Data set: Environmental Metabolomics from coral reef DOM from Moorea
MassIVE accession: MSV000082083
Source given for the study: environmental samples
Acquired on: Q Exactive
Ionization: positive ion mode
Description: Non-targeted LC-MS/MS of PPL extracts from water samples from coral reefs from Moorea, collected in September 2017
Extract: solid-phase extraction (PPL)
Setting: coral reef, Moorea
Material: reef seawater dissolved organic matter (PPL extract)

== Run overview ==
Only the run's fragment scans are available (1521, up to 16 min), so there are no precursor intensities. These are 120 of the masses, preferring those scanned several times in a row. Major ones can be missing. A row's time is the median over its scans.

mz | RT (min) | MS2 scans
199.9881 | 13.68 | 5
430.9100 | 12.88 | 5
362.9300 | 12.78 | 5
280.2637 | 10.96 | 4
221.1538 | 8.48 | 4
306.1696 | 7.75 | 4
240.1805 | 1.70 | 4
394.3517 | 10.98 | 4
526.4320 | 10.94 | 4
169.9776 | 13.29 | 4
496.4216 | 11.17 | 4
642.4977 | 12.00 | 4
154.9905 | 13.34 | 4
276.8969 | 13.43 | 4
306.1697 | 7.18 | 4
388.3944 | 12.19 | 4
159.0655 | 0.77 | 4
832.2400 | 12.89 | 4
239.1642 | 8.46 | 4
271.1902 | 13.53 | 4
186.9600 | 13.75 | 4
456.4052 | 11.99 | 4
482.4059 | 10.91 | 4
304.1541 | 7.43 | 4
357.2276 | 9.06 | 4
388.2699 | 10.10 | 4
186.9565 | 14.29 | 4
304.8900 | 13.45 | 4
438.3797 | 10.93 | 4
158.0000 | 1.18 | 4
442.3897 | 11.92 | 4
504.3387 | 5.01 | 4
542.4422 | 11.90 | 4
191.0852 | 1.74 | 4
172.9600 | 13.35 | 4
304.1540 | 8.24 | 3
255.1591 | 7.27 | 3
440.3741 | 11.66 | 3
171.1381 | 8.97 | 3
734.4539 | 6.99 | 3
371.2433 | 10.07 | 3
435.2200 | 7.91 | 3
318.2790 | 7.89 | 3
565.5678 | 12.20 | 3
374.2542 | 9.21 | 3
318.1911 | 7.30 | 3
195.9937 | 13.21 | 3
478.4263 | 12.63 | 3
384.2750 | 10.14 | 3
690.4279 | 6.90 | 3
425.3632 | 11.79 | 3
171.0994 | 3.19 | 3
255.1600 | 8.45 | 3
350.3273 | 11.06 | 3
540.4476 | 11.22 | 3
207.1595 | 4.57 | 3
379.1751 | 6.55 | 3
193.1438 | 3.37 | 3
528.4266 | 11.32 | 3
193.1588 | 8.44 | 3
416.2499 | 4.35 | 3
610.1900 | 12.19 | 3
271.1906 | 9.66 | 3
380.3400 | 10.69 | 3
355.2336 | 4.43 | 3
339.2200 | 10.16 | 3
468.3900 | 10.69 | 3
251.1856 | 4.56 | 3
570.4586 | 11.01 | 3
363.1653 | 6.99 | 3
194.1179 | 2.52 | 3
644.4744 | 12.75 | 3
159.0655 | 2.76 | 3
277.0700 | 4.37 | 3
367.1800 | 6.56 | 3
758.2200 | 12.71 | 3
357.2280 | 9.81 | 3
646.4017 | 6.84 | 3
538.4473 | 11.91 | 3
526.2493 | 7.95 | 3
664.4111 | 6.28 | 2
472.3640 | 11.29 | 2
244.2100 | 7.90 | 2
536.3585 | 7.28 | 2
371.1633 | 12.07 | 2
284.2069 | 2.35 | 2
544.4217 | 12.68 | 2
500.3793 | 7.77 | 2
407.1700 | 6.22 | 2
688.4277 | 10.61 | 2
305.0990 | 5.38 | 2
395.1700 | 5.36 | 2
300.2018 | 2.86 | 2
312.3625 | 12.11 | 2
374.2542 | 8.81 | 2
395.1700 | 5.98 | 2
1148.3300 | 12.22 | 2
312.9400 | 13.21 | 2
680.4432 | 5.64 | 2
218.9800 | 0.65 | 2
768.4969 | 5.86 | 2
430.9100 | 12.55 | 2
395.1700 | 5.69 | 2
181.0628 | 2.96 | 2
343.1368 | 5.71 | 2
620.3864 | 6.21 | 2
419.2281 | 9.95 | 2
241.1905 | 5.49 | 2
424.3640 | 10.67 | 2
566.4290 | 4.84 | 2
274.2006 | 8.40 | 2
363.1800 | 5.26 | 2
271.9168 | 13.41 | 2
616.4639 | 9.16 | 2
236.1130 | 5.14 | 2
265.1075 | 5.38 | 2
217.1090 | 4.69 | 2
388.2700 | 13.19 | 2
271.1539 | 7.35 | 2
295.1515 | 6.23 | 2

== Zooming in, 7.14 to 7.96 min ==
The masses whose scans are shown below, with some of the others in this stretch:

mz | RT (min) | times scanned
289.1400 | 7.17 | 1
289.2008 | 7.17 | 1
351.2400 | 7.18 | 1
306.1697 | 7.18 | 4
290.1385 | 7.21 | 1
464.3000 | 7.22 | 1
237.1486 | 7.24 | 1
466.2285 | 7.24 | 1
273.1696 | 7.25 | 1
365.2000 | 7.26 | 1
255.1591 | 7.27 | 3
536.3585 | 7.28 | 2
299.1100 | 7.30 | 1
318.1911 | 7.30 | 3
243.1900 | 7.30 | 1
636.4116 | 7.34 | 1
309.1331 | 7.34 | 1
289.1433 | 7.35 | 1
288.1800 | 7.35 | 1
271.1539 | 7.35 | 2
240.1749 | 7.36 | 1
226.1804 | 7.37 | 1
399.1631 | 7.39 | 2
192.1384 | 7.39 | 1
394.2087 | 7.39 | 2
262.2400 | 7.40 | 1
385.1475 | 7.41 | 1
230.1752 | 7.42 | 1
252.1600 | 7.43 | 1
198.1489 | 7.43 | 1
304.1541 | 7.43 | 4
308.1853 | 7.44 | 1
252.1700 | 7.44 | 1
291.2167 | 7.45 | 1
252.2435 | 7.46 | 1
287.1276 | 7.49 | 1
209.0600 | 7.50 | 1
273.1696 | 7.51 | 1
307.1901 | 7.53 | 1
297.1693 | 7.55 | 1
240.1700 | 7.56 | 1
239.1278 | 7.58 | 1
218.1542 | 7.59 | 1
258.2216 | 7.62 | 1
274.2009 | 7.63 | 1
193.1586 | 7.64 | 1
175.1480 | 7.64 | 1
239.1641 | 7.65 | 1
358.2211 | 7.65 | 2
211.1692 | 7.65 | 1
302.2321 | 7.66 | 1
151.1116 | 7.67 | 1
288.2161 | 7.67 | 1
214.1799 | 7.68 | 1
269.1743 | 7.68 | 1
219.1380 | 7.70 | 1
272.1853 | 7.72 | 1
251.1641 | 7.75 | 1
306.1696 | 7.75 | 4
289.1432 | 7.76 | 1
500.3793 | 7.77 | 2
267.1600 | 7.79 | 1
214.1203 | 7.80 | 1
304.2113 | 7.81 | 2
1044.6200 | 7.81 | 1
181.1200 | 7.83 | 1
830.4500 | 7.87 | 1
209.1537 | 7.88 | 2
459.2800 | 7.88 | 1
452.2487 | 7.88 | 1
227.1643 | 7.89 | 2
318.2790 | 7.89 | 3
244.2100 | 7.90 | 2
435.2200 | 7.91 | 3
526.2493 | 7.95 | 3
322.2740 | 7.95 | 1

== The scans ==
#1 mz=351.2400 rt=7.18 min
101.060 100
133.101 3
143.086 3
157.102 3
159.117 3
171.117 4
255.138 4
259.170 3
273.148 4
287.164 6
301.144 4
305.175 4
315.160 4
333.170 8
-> Candidate ion formulas, none certain: C18H31N4O3+, score 0.15. Low-mass fragments fit 101.060 C5H9O2+.

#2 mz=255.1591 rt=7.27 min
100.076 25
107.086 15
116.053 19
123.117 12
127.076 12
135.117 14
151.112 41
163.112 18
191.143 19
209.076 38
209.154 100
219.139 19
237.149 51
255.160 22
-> Ion C14H23O4+, likely [M+H]+ of C14H22O4; structure open. (p = 0.88).
Peak formulas, by exact mass: 107.086: C8H11+; 123.117: C9H15+; 127.076: C7H11O2+; 135.117: C10H15+; 151.112: C10H15O+; 163.112: C11H15O+; 191.143: C13H19O+; 209.154: C13H21O2+; 219.139: C14H19O2+; 237.149: C14H21O3+; 255.160: precursor

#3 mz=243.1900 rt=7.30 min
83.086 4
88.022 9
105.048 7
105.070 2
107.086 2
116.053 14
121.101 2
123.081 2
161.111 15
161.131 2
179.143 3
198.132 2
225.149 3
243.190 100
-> Best ion formula, uncertain: C13H27N2S+. This scan alone may not settle the call. (p = 0.89).
Peak formulas, by exact mass: 83.086: C6H11+; 88.022: C3H6NS+; 105.048: C3H9N2S+; 105.070: C8H9+; 107.086: C8H11+; 116.053: C5H10NS+; 121.101: C9H13+; 161.111: C7H17N2S+; 198.132: C11H20NS+; 243.190: precursor

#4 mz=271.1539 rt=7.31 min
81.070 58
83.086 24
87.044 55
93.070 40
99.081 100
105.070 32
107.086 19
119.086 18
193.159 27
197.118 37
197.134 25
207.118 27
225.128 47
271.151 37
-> Best ion formula, uncertain: C14H23O5+. (p = 0.53).
Peak formulas, by exact mass: 81.070: C6H9+; 83.086: C6H11+; 87.044: C4H7O2+; 93.070: C7H9+; 99.081: C6H11O+; 105.070: C8H9+; 107.086: C8H11+; 119.086: C9H11+; 193.159: C13H21O+; 197.118: C11H17O3+

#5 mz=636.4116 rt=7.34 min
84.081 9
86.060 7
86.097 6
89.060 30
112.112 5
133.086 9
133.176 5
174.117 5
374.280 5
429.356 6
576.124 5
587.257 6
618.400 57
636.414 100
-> Ion C35H58NO9+, likely [M+H]+ of C35H57NO9; structure open. This scan alone may not settle the call. (p = 0.72).
Peak formulas, by exact mass: 84.081: C5H10N+; 86.060: C4H8NO+; 86.097: C5H12N+; 112.112: C7H14N+; 618.400: C35H56NO8+; 636.414: precursor

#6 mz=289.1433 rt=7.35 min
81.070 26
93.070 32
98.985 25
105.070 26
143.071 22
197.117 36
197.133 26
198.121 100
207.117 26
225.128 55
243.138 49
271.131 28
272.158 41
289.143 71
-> Ion formula C17H21O4+; adduct and structure open. (p = 1.00).
Peak formulas, by exact mass: 81.070: C6H9+; 93.070: C7H9+; 105.070: C8H9+; 143.071: C7H11O3+; 197.117: C11H17O3+; 197.133: C15H17+; 207.117: C16H15+; 225.128: C16H17O+; 243.138: C16H19O2+; 289.143: precursor

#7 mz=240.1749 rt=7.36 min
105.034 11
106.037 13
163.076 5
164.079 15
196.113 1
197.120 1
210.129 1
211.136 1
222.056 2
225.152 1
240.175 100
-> Best ion formula, uncertain: C17H22N+. This ion alone may not settle the call.

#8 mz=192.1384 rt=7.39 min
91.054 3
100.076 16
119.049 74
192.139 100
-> Tentatively DEET, CCN(CC)C(=O)c1cccc(C)c1 (C12H17NO, [M+H]+). (p = 0.52). Likely class: Benzene and substituted derivatives.
Structure candidates for C12H17NO [M+H]+, most likely first: DEET, CCN(CC)C(=O)c1cccc(C)c1 (52%); not listed (48%)
Peak formulas, by exact mass: 91.054: C7H7+; 100.076: C5H10NO+; 119.049: C8H7O+; 192.139: precursor

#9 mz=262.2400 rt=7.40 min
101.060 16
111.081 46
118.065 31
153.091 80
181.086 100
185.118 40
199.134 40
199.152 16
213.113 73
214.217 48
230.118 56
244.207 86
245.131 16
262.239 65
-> Not annotated.

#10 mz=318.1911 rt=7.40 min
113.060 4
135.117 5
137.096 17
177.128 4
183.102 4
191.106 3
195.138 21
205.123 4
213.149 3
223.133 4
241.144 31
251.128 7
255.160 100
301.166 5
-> Best ion formula, uncertain: C15H28NO6+. (p = 0.82).
Peak formulas, by exact mass: 113.060: C6H9O2+; 135.117: C10H15+; 137.096: C9H13O+; 177.128: C12H17O+; 195.138: C12H19O2+; 205.123: C13H17O2+; 241.144: C13H21O4+; 251.128: C14H19O4+; 255.160: C14H23O4+; 301.166: C15H25O6+

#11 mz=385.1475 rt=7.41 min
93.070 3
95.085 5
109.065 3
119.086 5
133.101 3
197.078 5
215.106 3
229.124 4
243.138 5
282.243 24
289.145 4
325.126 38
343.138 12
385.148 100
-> Best ion formula, uncertain: C16H26NaO9+. (p = 0.56).
Peak formulas, by exact mass: 93.070: C7H9+; 95.085: C7H11+; 109.065: C7H9O+; 119.086: C9H11+; 133.101: C10H13+; 197.078: C8H14NaO4+; 215.106: C14H15O2+; 229.124: C15H17O2+; 325.126: C14H22NaO7+; 385.148: precursor

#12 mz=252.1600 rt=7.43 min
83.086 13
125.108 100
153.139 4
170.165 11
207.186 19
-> Ion formula C14H22NO3+; adduct and structure open. This scan alone may not settle the call.

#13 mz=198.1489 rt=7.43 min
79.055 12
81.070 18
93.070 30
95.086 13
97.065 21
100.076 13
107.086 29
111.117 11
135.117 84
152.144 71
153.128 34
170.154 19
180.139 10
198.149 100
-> Ion formula C11H20NO2+; adduct and structure open. (p = 1.00).
Peak formulas, by exact mass: 79.055: C6H7+; 81.070: C6H9+; 93.070: C7H9+; 95.086: C7H11+; 97.065: C6H9O+; 100.076: C5H10NO+; 107.086: C8H11+; 111.117: C8H15+; 135.117: C10H15+; 152.144: C10H18N+; 153.128: C10H17O+; 170.154: C10H20NO+; 180.139: C11H18NO+; 198.149: precursor

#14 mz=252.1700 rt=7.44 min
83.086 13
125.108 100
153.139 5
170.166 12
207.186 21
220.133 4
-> Candidate ion formulas, none certain: C13H22N3O2+, score 0.16. Low-mass fragments fit 125.108 C7H13N2+, 83.086 C6H11+.

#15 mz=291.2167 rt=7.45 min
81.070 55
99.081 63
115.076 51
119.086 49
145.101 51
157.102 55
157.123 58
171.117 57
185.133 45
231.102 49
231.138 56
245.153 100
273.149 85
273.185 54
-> Best ion formula, uncertain: C15H31O5+. This scan alone may not settle the call.

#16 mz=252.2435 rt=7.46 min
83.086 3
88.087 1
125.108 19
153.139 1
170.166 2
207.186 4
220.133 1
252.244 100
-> Tentatively 2,3-dicyclohexyl-1,1-dimethylguanidine, CN(C)C(=NC1CCCCC1)NC1CCCCC1 (C15H29N3, [M+H]+). (p = 0.51). Likely class: Organonitrogen compounds.
Structure candidates for C15H29N3 [M+H]+, most likely first: 2,3-dicyclohexyl-1,1-dimethylguanidine, CN(C)C(=NC1CCCCC1)NC1CCCCC1 (51%); not listed (49%)
Peak formulas, by exact mass: 83.086: C6H11+; 125.108: C7H13N2+; 153.139: C9H17N2+; 170.166: C9H20N3+; 207.186: C13H23N2+; 252.244: precursor

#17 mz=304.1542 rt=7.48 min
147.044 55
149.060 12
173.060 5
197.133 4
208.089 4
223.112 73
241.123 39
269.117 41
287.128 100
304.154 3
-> Ion C17H22NO4+, likely [M+NH4]+ of C17H18O4; structure open. (p = 0.96).
Peak formulas, by exact mass: 147.044: C9H7O2+; 149.060: C9H9O2+; 173.060: C11H9O2+; 197.133: C15H17+; 223.112: C16H15O+; 241.123: C16H17O2+; 269.117: C17H17O3+; 287.128: C17H19O4+; 304.154: precursor

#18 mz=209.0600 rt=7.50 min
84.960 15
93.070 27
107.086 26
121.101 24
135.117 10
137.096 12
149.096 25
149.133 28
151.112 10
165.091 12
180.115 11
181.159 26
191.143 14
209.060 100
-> Best ion formula, uncertain: C14H9O2+.

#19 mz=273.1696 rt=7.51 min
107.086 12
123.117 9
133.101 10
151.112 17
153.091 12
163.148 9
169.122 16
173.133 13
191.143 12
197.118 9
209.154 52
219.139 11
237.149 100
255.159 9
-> Ion C14H25O5+, likely [M+H]+ of C14H24O5; structure open. (p = 0.87).
Peak formulas, by exact mass: 107.086: C8H11+; 123.117: C9H15+; 133.101: C10H13+; 151.112: C10H15O+; 153.091: C9H13O2+; 163.148: C12H19+; 169.122: C10H17O2+; 173.133: C13H17+; 191.143: C13H19O+; 197.118: C11H17O3+; 209.154: C13H21O2+; 219.139: C14H19O2+; 237.149: C14H21O3+; 255.159: C14H23O4+

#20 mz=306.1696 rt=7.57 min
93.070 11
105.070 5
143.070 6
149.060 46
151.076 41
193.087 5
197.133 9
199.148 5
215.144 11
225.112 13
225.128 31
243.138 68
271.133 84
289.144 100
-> Ion C17H24NO4+, likely [M+NH4]+ of C17H20O4; structure open. (p = 0.97).
Peak formulas, by exact mass: 93.070: C7H9+; 105.070: C8H9+; 143.070: C7H11O3+; 149.060: C9H9O2+; 151.076: C9H11O2+; 193.087: C11H13O3+; 197.133: C15H17+; 199.148: C15H19+; 215.144: C15H19O+; 225.112: C12H17O4+; 225.128: C16H17O+; 243.138: C16H19O2+; 271.133: C17H19O3+; 289.144: C17H21O4+

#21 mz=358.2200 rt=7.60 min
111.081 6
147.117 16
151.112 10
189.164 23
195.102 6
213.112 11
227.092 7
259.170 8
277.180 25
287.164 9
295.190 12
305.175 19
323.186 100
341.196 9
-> Low-mass fragments fit 151.112 C10H15O+, 147.117 C11H15+, 111.081 C7H11O+.

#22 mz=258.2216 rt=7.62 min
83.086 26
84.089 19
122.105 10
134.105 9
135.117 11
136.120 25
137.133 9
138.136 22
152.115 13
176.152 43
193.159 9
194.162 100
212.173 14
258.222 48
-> Low-mass fragments fit 137.133 C10H17+, 135.117 C10H15+, 83.086 C6H11+.

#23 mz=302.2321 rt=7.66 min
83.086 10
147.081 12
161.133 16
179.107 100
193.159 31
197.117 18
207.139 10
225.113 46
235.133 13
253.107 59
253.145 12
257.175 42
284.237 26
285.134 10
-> Precursor loses C2H7N to 257.175. Low-mass fragments fit 83.086 C6H11+.

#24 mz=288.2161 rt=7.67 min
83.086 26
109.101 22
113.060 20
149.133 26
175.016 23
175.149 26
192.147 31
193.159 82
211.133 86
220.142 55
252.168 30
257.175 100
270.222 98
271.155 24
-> Ion C15H30NO4+, likely [M+NH4]+ of C15H26O4; structure open. (p = 0.73).
Peak formulas, by exact mass: 83.086: C6H11+; 109.101: C8H13+; 113.060: C6H9O2+; 149.133: C11H17+; 175.149: C13H19+; 193.159: C13H21O+; 211.133: C12H19O3+; 257.175: C14H25O4+

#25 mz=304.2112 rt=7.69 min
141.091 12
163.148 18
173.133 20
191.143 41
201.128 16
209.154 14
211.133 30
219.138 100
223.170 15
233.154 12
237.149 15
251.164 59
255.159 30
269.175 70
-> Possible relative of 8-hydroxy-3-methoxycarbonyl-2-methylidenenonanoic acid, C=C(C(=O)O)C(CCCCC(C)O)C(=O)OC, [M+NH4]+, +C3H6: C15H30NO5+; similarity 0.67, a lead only. Candidate ion formulas, none certain: C15H30NO5+, score 0.55. Assuming C15H30NO5+: assigned product ions: 269.175 C15H25O4+, 255.159 C14H23O4+, 251.164 C15H23O3+, 237.149 C14H21O3+, 233.154 C15H21O2+, 223.170 C14H23O2+, 219.138 C14H19O2+, 211.133 C12H19O3+, 209.154 C13H21O2+, 201.128 C14H17O+, 191.143 C13H19O+, 173.133 C13H17+, 163.148 C12H19+, 141.091 C8H13O2+. Precursor loses H2O + NH3 to 269.175.

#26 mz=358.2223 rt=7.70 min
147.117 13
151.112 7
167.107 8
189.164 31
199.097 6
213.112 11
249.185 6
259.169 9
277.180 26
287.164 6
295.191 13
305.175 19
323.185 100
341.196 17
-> Best ion formula, uncertain: C18H32NO6+. This ion alone may not settle the call. (p = 0.79).
Peak formulas, by exact mass: 147.117: C11H15+; 151.112: C10H15O+; 167.107: C10H15O2+; 189.164: C14H21+; 199.097: C10H15O4+; 213.112: C11H17O4+; 249.185: C16H25O2+; 259.169: C17H23O2+; 277.180: C17H25O3+; 287.164: C18H23O3+; 295.191: C17H27O4+; 305.175: C18H25O4+; 323.185: C18H27O5+; 341.196: C18H29O6+

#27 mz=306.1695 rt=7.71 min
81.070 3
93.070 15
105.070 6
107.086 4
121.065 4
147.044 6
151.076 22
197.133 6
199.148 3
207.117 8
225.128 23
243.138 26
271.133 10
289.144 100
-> Level 3: related to the [M+NH4]+ ion of 11a-Hydroxy-4,4,9-trimethyl-9-vinyl-1,2,3,4,9,10,11,11a-octahydrodibenzo[c,e]oxepine-5,7-dione, C=CC1(C)C=C2C(=O)OC(=O)C3=C(CCCC3(C)C)C2(O)CC1, with -C2H4 (-28.0313 Da). Likely C17H20O4, observed as [M+NH4]+. The scaffold is a hypothesis.
Peak formulas, by exact mass: 93.070: C7H9+; 105.070: C8H9+; 107.086: C8H11+; 197.133: C15H17+; 207.117: C16H15+; 225.128: C16H17O+; 243.138: C16H19O2+; 271.133: C17H19O3+; 289.144: C17H21O4+

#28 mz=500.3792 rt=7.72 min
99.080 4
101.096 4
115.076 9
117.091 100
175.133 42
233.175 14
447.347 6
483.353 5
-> [M+NH4]+ of C24H50O9, probably PPG (8), CC(O)COC(C)COC(C)COC(C)COC(C)COC(C)COC(C)COC(C)CO. (p = 0.77). Likely class: Organooxygen compounds.
Structure candidates for C24H50O9 [M+NH4]+, most likely first: PPG (8), CC(O)COC(C)COC(C)COC(C)COC(C)COC(C)COC(C)COC(C)CO (77%); OCCCOCCCOCCCOCCCOCCCOCCCOCCCOCCCO (5%); CC(O)COC(C)COC(C)COC(C)COCC(C)OCC(C)OCC(C)OCC(C)O (4%); not listed (14%)
Peak formulas, by exact mass: 115.076: C6H11O2+; 117.091: C6H13O2+; 175.133: C9H19O3+; 233.175: C12H25O4+; 483.353: C24H51O9+

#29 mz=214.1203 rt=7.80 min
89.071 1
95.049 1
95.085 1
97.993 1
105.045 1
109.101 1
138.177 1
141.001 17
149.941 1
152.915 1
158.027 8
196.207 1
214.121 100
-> Ion formula C12H17NNaO+; adduct and structure open. This ion alone may not settle the call.

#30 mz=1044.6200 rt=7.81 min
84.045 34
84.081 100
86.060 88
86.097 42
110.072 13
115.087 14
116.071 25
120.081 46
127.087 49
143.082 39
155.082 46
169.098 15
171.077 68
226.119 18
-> Low-mass fragments fit 171.077 C7H11N2O3+, 155.082 C7H11N2O2+, 143.082 C6H11N2O2+, 120.081 C8H10N+, 116.071 C5H10NO2+, 115.087 C5H11N2O+, 86.097 C5H12N+, 86.060 C4H8NO+, 84.081 C5H10N+, 84.045 C4H6NO+.

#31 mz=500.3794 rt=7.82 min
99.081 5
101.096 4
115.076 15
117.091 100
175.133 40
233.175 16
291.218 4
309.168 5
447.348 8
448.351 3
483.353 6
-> [M+NH4]+ of C24H50O9, probably PPG (8), CC(O)COC(C)COC(C)COC(C)COC(C)COC(C)COC(C)COC(C)CO. (p = 0.77). Likely class: Organooxygen compounds.
Structure candidates for C24H50O9 [M+NH4]+, most likely first: PPG (8), CC(O)COC(C)COC(C)COC(C)COC(C)COC(C)COC(C)COC(C)CO (77%); OCCCOCCCOCCCOCCCOCCCOCCCOCCCOCCCO (5%); CC(O)COC(C)COC(C)COC(C)COCC(C)OCC(C)OCC(C)OCC(C)O (4%); not listed (14%)
Peak formulas, by exact mass: 99.081: C6H11O+; 101.096: C6H13O+; 115.076: C6H11O2+; 117.091: C6H13O2+; 175.133: C9H19O3+; 233.175: C12H25O4+; 483.353: C24H51O9+

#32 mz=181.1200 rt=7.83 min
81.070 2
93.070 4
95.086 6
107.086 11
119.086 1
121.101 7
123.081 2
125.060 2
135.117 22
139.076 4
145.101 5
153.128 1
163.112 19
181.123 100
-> Low-mass fragments fit 123.081 C8H11O+, 107.086 C8H11+.

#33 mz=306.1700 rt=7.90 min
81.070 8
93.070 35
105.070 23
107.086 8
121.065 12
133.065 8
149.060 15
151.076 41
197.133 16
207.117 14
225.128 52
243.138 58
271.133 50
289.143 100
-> Ion C17H24NO4+, likely [M+NH4]+ of C17H20O4; structure open. (p = 0.99).
Peak formulas, by exact mass: 81.070: C6H9+; 93.070: C7H9+; 105.070: C8H9+; 107.086: C8H11+; 121.065: C8H9O+; 133.065: C9H9O+; 149.060: C9H9O2+; 151.076: C9H11O2+; 197.133: C15H17+; 207.117: C16H15+; 225.128: C16H17O+; 243.138: C16H19O2+; 271.133: C17H19O3+; 289.143: C17H21O4+

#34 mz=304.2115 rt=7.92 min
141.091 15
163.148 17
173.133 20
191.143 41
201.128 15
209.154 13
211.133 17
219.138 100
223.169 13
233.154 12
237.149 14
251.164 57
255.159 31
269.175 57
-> Ion C15H30NO5+, likely [M+NH4]+ of C15H26O5; structure open. This scan alone may not settle the call. (p = 0.76).
Peak formulas, by exact mass: 141.091: C8H13O2+; 163.148: C12H19+; 173.133: C13H17+; 191.143: C13H19O+; 201.128: C14H17O+; 209.154: C13H21O2+; 211.133: C12H19O3+; 219.138: C14H19O2+; 223.169: C14H23O2+; 233.154: C15H21O2+; 237.149: C14H21O3+; 251.164: C15H23O3+; 255.159: C14H23O4+; 269.175: C15H25O4+

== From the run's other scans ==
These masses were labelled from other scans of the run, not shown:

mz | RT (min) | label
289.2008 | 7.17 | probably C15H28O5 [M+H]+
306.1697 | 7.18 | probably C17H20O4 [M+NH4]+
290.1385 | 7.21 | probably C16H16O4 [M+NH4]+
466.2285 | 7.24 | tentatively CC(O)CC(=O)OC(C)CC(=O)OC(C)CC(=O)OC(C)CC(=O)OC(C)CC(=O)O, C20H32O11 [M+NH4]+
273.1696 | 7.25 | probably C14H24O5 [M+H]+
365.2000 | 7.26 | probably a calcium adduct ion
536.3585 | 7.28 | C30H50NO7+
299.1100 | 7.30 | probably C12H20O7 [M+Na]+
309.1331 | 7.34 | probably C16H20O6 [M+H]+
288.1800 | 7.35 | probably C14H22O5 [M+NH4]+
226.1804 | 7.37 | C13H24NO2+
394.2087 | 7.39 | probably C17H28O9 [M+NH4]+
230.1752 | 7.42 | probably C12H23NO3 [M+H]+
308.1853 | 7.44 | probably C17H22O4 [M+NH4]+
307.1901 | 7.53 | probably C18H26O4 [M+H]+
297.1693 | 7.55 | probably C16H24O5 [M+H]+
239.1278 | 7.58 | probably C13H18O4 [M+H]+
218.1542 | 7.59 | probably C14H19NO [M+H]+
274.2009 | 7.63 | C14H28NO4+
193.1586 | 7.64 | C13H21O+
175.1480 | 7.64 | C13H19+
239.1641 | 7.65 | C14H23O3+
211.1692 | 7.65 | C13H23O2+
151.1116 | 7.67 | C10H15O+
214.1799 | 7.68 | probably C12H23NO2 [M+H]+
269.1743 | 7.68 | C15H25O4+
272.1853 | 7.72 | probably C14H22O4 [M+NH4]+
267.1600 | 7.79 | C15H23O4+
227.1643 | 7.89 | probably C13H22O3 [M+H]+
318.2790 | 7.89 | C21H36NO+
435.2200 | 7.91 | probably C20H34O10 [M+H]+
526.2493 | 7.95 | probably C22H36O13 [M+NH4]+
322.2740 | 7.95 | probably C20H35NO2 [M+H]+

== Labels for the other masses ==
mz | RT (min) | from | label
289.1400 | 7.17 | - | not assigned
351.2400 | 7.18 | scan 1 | not assigned
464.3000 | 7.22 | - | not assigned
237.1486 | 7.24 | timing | probably [M+H-2H2O]+ of the molecule that gives 273.1696 (C14H24O5)
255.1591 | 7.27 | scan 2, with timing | probably [M+H-H2O]+ of the molecule that gives 273.1696 (C14H24O5)
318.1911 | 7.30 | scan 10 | tentatively C15H28NO6+
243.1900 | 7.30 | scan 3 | tentatively C13H27N2S+
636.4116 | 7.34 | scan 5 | probably C35H57NO9 [M+H]+
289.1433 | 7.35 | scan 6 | C17H21O4+
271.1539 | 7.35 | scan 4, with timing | probably [M+H]+ of the molecule that gives 288.1800 (C14H22O5)
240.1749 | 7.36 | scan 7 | tentatively C17H22N+
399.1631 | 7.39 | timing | probably [M+Na]+ of the molecule that gives 394.2087 (C17H28O9)
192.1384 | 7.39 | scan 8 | tentatively DEET, C12H17NO [M+H]+
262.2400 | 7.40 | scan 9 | not assigned
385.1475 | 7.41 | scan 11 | tentatively C16H26NaO9+
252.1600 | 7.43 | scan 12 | probably C14H22NO3+
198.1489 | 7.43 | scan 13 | C11H20NO2+
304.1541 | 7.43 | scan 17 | probably C17H18O4 [M+NH4]+
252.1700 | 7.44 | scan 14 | not assigned
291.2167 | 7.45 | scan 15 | tentatively C15H31O5+
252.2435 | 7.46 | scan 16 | tentatively 2,3-dicyclohexyl-1,1-dimethylguanidine, C15H29N3 [M+H]+, usually a lab contaminant
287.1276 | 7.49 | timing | probably [M+H]+ of the molecule that gives 304.1541 (C17H18O4)
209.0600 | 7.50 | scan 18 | tentatively C14H9O2+
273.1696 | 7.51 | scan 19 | probably C14H24O5 [M+H]+
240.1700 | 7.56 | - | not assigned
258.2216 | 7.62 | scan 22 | not assigned
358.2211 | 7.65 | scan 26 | tentatively C18H32NO6+
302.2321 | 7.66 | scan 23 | not assigned
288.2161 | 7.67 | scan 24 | probably C15H26O4 [M+NH4]+
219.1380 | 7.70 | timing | probably [M+H-2H2O]+ of the molecule that gives 272.1853 (C14H22O4)
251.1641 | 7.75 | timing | probably [M+H-2H2O]+ of the molecule that gives 304.2113 (C15H26O5)
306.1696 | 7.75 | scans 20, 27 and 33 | probably C17H20O4 [M+NH4]+
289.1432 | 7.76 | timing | probably [M+H]+ of the molecule that gives 306.1696 (C17H20O4)
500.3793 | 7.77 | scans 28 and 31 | likely PPG (8), C24H50O9 [M+NH4]+, usually a lab contaminant
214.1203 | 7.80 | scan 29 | probably C12H17NNaO+
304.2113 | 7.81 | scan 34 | probably C15H26O5 [M+NH4]+
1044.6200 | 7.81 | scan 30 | not assigned
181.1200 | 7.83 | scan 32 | not assigned
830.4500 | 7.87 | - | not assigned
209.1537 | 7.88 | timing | probably [M+H-H2O]+ of the molecule that gives 227.1643 (C13H22O3)
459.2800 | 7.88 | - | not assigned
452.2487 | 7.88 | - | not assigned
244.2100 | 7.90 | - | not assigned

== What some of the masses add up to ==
- At 7.25 min, 3 masses probably come from one molecule, C14H24O5: 273.1696 [M+H]+, 255.1591 [M+H-H2O]+ and 237.1486 [M+H-2H2O]+.
- At 7.35 min, 2 masses probably come from one molecule, C14H22O5: 288.1800 [M+NH4]+ and 271.1539 [M+H]+.
- At 7.39 min, 2 masses probably come from one molecule, C17H28O9: 394.2087 [M+NH4]+ and 399.1631 [M+Na]+.
- At 7.43 min, 2 masses probably come from one molecule, C17H18O4: 304.1541 [M+NH4]+ and 287.1276 [M+H]+.
- At 7.72 min, 2 masses probably come from one molecule, C14H22O4: 272.1853 [M+NH4]+ and 219.1380 [M+H-2H2O]+.
- At 7.75 min, 2 masses probably come from one molecule, C17H20O4: 306.1696 [M+NH4]+ and 289.1432 [M+H]+.
- At 7.81 min, 2 masses probably come from one molecule, C15H26O5: 304.2113 [M+NH4]+ and 251.1641 [M+H-2H2O]+.
- At 7.89 min, 2 masses probably come from one molecule, C13H22O3: 227.1643 [M+H]+ and 209.1537 [M+H-H2O]+.